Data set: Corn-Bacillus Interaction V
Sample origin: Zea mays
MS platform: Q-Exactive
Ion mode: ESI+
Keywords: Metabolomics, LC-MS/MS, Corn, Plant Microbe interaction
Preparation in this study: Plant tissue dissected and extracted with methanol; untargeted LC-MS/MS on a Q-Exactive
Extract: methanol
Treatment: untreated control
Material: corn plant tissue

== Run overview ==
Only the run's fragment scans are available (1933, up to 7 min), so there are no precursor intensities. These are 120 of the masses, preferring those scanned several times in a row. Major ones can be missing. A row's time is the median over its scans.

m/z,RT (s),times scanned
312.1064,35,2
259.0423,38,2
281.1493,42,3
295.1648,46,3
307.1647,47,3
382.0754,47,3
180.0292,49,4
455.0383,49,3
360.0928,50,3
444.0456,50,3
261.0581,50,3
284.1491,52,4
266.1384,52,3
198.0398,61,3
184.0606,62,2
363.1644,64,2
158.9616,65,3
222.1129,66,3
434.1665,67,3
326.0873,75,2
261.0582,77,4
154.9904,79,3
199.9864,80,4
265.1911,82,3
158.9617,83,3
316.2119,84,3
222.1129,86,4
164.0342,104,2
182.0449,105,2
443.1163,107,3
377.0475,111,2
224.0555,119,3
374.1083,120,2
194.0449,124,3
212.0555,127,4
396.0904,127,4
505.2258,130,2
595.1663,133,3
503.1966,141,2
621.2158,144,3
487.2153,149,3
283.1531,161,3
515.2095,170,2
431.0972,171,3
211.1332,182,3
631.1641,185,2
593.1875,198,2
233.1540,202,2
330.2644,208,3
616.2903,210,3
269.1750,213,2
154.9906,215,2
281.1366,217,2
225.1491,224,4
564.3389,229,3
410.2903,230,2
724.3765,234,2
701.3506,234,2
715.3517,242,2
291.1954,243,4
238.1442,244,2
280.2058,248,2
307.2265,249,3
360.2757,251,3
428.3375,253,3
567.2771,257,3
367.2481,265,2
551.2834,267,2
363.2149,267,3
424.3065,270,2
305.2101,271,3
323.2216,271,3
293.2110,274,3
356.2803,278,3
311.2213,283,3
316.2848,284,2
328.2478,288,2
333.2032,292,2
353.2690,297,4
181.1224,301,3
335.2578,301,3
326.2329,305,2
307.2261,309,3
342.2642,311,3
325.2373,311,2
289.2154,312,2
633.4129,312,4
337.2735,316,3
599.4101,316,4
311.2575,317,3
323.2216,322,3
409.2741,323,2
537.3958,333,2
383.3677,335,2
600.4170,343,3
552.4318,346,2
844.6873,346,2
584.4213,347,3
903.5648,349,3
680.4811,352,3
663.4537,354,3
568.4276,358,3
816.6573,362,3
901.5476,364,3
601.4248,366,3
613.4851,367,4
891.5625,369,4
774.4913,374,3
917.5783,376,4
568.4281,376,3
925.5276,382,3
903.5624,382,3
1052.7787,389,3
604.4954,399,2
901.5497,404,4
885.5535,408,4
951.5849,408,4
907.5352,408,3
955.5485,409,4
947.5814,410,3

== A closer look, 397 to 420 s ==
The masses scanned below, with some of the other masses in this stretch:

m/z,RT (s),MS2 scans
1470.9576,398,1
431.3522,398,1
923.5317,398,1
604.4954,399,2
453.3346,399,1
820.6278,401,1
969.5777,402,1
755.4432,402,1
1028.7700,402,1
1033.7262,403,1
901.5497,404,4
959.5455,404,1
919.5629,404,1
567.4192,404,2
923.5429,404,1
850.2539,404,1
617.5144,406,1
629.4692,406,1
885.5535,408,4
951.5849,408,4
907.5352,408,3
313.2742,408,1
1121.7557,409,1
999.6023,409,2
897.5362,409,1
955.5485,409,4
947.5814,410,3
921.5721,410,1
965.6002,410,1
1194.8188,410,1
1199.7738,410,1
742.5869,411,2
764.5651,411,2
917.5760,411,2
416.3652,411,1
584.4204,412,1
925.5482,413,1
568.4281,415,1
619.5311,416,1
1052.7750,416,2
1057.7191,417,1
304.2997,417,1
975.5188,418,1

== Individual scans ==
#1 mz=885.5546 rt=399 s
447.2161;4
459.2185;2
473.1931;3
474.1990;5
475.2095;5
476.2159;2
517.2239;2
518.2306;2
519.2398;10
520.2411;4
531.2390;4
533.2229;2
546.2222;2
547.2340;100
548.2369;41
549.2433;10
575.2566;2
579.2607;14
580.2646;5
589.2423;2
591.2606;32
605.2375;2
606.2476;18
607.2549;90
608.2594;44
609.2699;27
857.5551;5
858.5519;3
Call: Ion C55H73N4O6+, likely [M+H]+ of C55H72N4O6; structure open. (p = 0.82). Class: Tetrapyrroles and derivatives. A better scan would help confirm this.
Peaks:
- 519.2398: C32H31N4O3+
- 547.2340: C33H31N4O4+
- 579.2607: C34H35N4O5+
- 591.2606: C35H35N4O5+
- 606.2476: C35H34N4O6+•
- 607.2549: C35H35N4O6+
- 609.2699: C35H37N4O6+
- 857.5551: C54H73N4O5+ loss of CO

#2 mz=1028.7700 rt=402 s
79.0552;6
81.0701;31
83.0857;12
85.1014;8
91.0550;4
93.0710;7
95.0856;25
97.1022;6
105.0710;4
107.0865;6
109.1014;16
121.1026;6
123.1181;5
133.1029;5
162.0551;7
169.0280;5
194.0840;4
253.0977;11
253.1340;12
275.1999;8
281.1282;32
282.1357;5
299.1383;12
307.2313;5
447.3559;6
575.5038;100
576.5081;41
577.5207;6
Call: Fragments with one fitting formula: 109.1014 C8H13+, 95.0856 C7H11+, 85.1014 C6H13+, 83.0857 C6H11+, 81.0701 C6H9+. Formula: undetermined. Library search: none.

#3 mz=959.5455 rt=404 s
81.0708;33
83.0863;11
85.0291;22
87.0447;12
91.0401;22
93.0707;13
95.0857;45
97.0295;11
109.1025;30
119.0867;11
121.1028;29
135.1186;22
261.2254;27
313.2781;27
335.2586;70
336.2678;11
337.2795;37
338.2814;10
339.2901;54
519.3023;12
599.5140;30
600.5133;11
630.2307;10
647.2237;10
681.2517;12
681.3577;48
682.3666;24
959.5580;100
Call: Fragments with one fitting formula: 95.0857 C7H11+, 93.0707 C7H9+, 87.0447 C4H7O2+, 85.0291 C4H5O2+, 83.0863 C6H11+. Formula: undetermined. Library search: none.

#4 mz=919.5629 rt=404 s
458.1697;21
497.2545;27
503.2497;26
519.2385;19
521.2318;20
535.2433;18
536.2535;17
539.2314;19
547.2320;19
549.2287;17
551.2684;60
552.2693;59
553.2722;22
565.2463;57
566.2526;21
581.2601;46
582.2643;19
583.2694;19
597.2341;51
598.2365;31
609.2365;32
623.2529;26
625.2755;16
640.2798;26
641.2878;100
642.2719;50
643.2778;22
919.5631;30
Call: Ion formula probably C55H75N4O8+. Another ion of the same compound would help confirm this. (p = 0.50).
Peaks:
- 458.1697: C26H24N3O5+
- 521.2318: C34H33O5+
- 535.2433: C30H35N2O7+
- 536.2535: C33H34N3O4+
- 539.2314: C31H31N4O5+
- 549.2287: C35H33O6+
- 551.2684: C35H37NO5+•
- 552.2693: C30H38N3O7+
- 565.2463: C33H33N4O5+
- 581.2601: C30H37N4O8+
- 583.2694: C36H39O7+
- 597.2341: C33H33N4O7+
- 609.2365: C34H33N4O7+
- 623.2529: C35H35N4O7+
- 625.2755: C36H39N3O7+•
- 640.2798: C37H40N2O8+•
- 641.2878: C37H41N2O8+
- 642.2719: C35H38N4O8+•
- 919.5631: precursor

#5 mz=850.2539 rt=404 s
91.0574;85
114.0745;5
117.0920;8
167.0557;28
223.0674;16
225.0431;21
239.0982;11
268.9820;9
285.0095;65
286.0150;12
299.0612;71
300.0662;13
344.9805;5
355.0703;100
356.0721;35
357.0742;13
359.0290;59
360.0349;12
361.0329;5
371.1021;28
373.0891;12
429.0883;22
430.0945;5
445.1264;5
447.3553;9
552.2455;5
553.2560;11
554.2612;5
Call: Likely siloxane background ion. (p = 0.95)

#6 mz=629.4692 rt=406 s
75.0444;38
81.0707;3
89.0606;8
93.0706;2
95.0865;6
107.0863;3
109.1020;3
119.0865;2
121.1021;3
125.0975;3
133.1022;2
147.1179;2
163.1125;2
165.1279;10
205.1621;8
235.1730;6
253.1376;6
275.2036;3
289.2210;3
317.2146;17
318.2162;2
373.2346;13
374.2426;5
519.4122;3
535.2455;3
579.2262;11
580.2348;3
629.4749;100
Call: Fragments with one fitting formula: 165.1279 C11H17O+, 163.1125 C11H15O+, 109.1020 C8H13+, 107.0863 C8H11+, 93.0706 C7H9+, 81.0707 C6H9+, 75.0444 C3H7O2+. Formula: undetermined. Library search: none.

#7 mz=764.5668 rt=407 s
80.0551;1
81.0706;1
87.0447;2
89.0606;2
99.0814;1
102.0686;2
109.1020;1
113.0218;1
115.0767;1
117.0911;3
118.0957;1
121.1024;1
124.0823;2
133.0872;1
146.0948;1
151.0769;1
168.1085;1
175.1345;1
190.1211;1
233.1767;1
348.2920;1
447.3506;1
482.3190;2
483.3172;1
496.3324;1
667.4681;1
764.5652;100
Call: Ion formula probably C42H79NNaO9+. A better scan would help confirm this.

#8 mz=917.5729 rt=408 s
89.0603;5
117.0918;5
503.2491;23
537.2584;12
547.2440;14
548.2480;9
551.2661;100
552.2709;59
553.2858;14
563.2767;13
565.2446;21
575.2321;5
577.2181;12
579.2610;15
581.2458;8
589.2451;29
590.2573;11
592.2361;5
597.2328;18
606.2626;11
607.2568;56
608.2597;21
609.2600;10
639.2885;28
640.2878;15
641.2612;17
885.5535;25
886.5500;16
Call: Fragments with one fitting formula: 117.0918 C6H13O2+, 89.0603 C4H9O2+. Formula: undetermined. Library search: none.

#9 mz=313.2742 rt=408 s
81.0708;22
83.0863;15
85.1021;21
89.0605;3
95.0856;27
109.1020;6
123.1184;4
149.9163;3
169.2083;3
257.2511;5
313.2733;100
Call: Tentatively the lipid MG 16:0 (C19H38O4, [M+H-H2O]+). A better scan would help confirm this. (p = 0.67).
Peaks:
- 81.0708: C6H9+
- 83.0863: C6H11+
- 85.1021: C6H13+
- 95.0856: C7H11+
- 109.1020: C8H13+
- 313.2733: precursor

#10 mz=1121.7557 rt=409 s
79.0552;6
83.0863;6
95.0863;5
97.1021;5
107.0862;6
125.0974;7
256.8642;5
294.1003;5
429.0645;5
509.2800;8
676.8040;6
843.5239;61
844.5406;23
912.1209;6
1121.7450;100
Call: Fragments with one fitting formula: 107.0862 C8H11+, 95.0863 C7H11+, 83.0863 C6H11+. Formula: undetermined. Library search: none.

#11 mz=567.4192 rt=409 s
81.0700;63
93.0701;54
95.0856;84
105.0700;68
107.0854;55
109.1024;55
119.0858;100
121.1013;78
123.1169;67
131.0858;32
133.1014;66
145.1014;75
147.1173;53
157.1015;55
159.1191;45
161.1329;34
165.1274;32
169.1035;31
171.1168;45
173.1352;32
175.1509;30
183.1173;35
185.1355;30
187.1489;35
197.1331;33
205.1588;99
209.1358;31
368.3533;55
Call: Composition C40H55O2+; not identified further. (p = 0.99). Class: Prenol lipids.
Peaks:
- 81.0700: C6H9+
- 93.0701: C7H9+
- 95.0856: C7H11+
- 105.0700: C8H9+
- 107.0854: C8H11+
- 119.0858: C9H11+
- 123.1169: C9H15+
- 131.0858: C10H11+
- 133.1014: C10H13+
- 145.1014: C11H13+
- 147.1173: C11H15+
- 157.1015: C12H13+
- 161.1329: C12H17+
- 165.1274: C11H17O+
- 171.1168: C13H15+
- 183.1173: C14H15+
- 187.1489: C14H19+
- 197.1331: C15H17+
- 205.1588: C14H21O+

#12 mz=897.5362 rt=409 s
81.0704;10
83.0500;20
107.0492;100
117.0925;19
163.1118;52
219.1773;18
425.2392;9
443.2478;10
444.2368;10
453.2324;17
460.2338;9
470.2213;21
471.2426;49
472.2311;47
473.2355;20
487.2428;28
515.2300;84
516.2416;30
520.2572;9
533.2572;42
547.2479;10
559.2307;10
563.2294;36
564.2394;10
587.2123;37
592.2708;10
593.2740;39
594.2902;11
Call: Fragments with one fitting formula: 163.1118 C11H15O+, 107.0492 C7H7O+, 83.0500 C5H7O+, 81.0704 C6H9+. Formula: undetermined. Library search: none.

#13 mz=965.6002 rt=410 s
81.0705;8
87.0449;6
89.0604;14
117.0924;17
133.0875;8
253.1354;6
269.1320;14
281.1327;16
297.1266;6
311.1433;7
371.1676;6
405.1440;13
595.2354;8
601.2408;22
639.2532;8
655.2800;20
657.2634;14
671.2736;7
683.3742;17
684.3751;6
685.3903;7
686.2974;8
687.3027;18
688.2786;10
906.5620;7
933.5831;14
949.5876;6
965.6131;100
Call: Fragments with one fitting formula: 89.0604 C4H9O2+, 87.0449 C4H7O2+, 81.0705 C6H9+. Formula: undetermined. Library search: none.

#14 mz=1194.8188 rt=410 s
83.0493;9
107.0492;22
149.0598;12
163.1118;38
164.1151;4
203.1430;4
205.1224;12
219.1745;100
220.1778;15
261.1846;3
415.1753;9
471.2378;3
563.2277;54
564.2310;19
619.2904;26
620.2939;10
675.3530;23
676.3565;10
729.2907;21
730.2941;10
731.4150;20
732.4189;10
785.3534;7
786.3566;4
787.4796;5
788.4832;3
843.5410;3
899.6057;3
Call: [M+NH4]+ of C73H108O12, probably Antioxidant 1010, CC(C)(C)c1cc(CCC(=O)OCC(COC(=O)CCc2cc(C(C)(C)C)c(O)c(C(C)(C)C)c2)(COC(=O)CCc2cc(C(C)(C)C)c(O)c(C(C)(C)C)c2)COC(=O)CCc2cc(C(C)(C)C)c(O)c(C(C)(C)C)c2)cc(C(C)(C)C)c1O. (p = 0.84).
Possible structures for C73H108O12 [M+NH4]+ (probability):
- 0.84 Antioxidant 1010, CC(C)(C)c1cc(CCC(=O)OCC(COC(=O)CCc2cc(C(C)(C)C)c(O)c(C(C)(C)C)c2)(COC(=O)CCc2cc(C(C)(C)C)c(O)c(C(C)(C)C)c2)COC(=O)CCc2cc(C(C)(C)C)c(O)c(C(C)(C)C)c2)cc(C(C)(C)C)c1O
- 0.16 not listed
Peaks:
- 83.0493: C5H7O+
- 107.0492: C7H7O+ hydroxybenzyl
- 149.0598: C9H9O2+
- 163.1118: C11H15O+
- 203.1430: C14H19O+
- 205.1224: C13H17O2+
- 219.1745: C15H23O+ (*Cc1cc(C(C)(C)C)c(O)c(C(C)(C)C)c1)
- 415.1753: C23H27O7+
- 675.3530: C40H51O9+
- 729.2907: C41H45O12+
- 731.4150: C44H59O9+
- 785.3534: C45H53O12+
- 787.4796: C48H67O9+

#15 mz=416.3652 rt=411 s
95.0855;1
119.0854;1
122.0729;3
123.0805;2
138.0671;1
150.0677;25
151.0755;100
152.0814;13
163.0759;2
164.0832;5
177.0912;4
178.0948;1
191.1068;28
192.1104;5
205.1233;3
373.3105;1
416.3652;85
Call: Tentative formulas, best first: C24H51NO2P+ 0.41. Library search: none.

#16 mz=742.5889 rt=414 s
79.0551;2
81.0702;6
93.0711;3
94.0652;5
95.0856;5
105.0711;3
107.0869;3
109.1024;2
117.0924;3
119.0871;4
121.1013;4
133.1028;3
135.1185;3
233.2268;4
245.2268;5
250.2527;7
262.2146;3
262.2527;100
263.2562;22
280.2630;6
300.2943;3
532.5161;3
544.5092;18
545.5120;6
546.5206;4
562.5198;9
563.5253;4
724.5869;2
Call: Fragments with one fitting formula: 94.0652 C6H8N+, 81.0702 C6H9+. Formula: undetermined. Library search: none.

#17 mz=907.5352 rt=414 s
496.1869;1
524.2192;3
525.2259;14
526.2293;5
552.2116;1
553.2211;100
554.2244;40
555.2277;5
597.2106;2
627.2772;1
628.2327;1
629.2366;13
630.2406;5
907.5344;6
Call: This mass peaks at the same time as that of scan 1, and together they fit one molecule, C55H72N4O6, as [M+H]+ there and [M+Na]+ here. So this ion is probably C55H72N4NaO6+.
Possible structures for C55H72N4O6 [M+Na]+ (probability):
- 0.13 Pheophytin-b, C=Cc1c(C)c2cc3nc(c4c5[nH]c(cc6nc(cc1[nH]2)C(C=O)=C6CC)c(C)c5C(=O)C4C(=O)OC)C(CCC(=O)OCC=C(C)CCCC(C)CCCC(C)CCCC(C)C)C3C
- 0.87 not listed

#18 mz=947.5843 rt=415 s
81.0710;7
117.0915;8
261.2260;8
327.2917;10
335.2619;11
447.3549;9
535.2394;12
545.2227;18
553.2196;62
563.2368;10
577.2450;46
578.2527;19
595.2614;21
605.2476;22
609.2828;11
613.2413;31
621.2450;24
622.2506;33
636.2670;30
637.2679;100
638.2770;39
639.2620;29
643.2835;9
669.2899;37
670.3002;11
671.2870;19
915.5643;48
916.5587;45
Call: Fragments with one fitting formula: 117.0915 C6H13O2+. Formula: undetermined. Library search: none.

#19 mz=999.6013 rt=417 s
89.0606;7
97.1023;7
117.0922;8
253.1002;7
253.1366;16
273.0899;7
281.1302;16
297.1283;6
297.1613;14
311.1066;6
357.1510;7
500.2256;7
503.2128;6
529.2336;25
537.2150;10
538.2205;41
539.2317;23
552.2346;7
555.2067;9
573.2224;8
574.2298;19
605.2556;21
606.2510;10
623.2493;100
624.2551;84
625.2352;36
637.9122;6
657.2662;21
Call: Ion formula probably C52H91N2O12S2+. (p = 0.82).
Peaks:
- 253.1366: C13H21N2OS+
- 297.1613: C18H21N2O2+
- 574.2298: C26H40NO11S+
- 605.2556: C27H45N2O9S2+
- 623.2493: C31H43O11S+
- 624.2551: C30H44N2O8S2+•
- 625.2352: C27H45O12S2+
- 657.2662: C30H45N2O12S+

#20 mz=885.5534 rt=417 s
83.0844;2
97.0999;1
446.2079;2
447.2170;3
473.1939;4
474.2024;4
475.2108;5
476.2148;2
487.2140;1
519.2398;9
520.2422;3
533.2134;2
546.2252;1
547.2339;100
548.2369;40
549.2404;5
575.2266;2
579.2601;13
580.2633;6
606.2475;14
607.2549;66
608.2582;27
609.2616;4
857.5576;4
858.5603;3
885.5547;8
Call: Ion C55H73N4O6+, likely [M+H]+ of C55H72N4O6; structure open. (p = 0.89).
Peaks:
- 474.2024: C27H28N3O5+
- 519.2398: C32H31N4O3+
- 547.2339: C33H31N4O4+
- 579.2601: C34H35N4O5+
- 606.2475: C35H34N4O6+•
- 607.2549: C35H35N4O6+
- 857.5576: C54H73N4O5+ loss of CO
- 885.5547: precursor

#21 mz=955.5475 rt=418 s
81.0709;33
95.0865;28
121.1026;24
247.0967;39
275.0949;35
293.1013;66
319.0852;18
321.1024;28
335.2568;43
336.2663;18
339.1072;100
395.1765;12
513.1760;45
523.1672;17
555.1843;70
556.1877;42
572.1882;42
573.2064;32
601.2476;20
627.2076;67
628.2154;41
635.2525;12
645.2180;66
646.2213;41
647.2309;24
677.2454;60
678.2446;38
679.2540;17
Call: Formula: undetermined. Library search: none.

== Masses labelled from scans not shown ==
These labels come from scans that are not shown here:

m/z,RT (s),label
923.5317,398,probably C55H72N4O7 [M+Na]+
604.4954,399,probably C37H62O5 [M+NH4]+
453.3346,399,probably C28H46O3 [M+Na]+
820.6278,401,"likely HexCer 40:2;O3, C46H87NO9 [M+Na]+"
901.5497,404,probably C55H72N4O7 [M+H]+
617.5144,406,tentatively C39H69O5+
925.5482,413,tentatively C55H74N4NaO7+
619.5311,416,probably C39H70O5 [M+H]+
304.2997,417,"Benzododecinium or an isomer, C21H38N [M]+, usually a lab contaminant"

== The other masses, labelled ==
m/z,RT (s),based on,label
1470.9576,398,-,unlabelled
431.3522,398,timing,probably [M+H]+ of the molecule that gives 453.3346 (C28H46O3)
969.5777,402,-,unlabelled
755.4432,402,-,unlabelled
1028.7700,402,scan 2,unlabelled
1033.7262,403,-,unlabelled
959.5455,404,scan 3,unlabelled
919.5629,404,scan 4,tentatively C55H75N4O8+
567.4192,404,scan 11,C40H55O2+
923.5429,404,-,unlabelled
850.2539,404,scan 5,probably a siloxane background ion
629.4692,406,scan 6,unlabelled
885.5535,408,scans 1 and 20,probably C55H72N4O6 [M+H]+
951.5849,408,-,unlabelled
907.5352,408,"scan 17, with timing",probably [M+Na]+ of the molecule that gives 885.5535 (C55H72N4O6)
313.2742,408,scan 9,"tentatively MG 16:0, C19H38O4 [M+H-H2O]+"
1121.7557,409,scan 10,unlabelled
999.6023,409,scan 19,tentatively C52H91N2O12S2+
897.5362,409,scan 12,unlabelled
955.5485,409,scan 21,unlabelled
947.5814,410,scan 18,unlabelled
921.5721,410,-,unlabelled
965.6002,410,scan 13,unlabelled
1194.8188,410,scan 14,"likely Antioxidant 1010, C73H108O12 [M+NH4]+, usually a lab contaminant"
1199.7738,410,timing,"probably [M+Na]+ of the molecule that gives 1194.8188 (likely Antioxidant 1010), usually a lab contaminant"
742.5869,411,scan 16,unlabelled
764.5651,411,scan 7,tentatively C42H79NNaO9+
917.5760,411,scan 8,unlabelled
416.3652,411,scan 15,unlabelled
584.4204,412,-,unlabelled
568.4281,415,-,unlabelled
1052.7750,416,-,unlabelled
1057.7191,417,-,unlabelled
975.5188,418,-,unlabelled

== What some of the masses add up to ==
- At 399 s, 2 masses probably come from one molecule, C28H46O3: 453.3346 [M+Na]+ and 431.3522 [M+H]+.
- At 408 s, 2 masses probably come from one molecule, C55H72N4O6: 885.5535 [M+H]+ and 907.5352 [M+Na]+.
- At 410 s, 2 masses probably come from one molecule, likely Antioxidant 1010 (C73H108O12), usually a lab contaminant: 1194.8188 [M+NH4]+ and 1199.7738 [M+Na]+.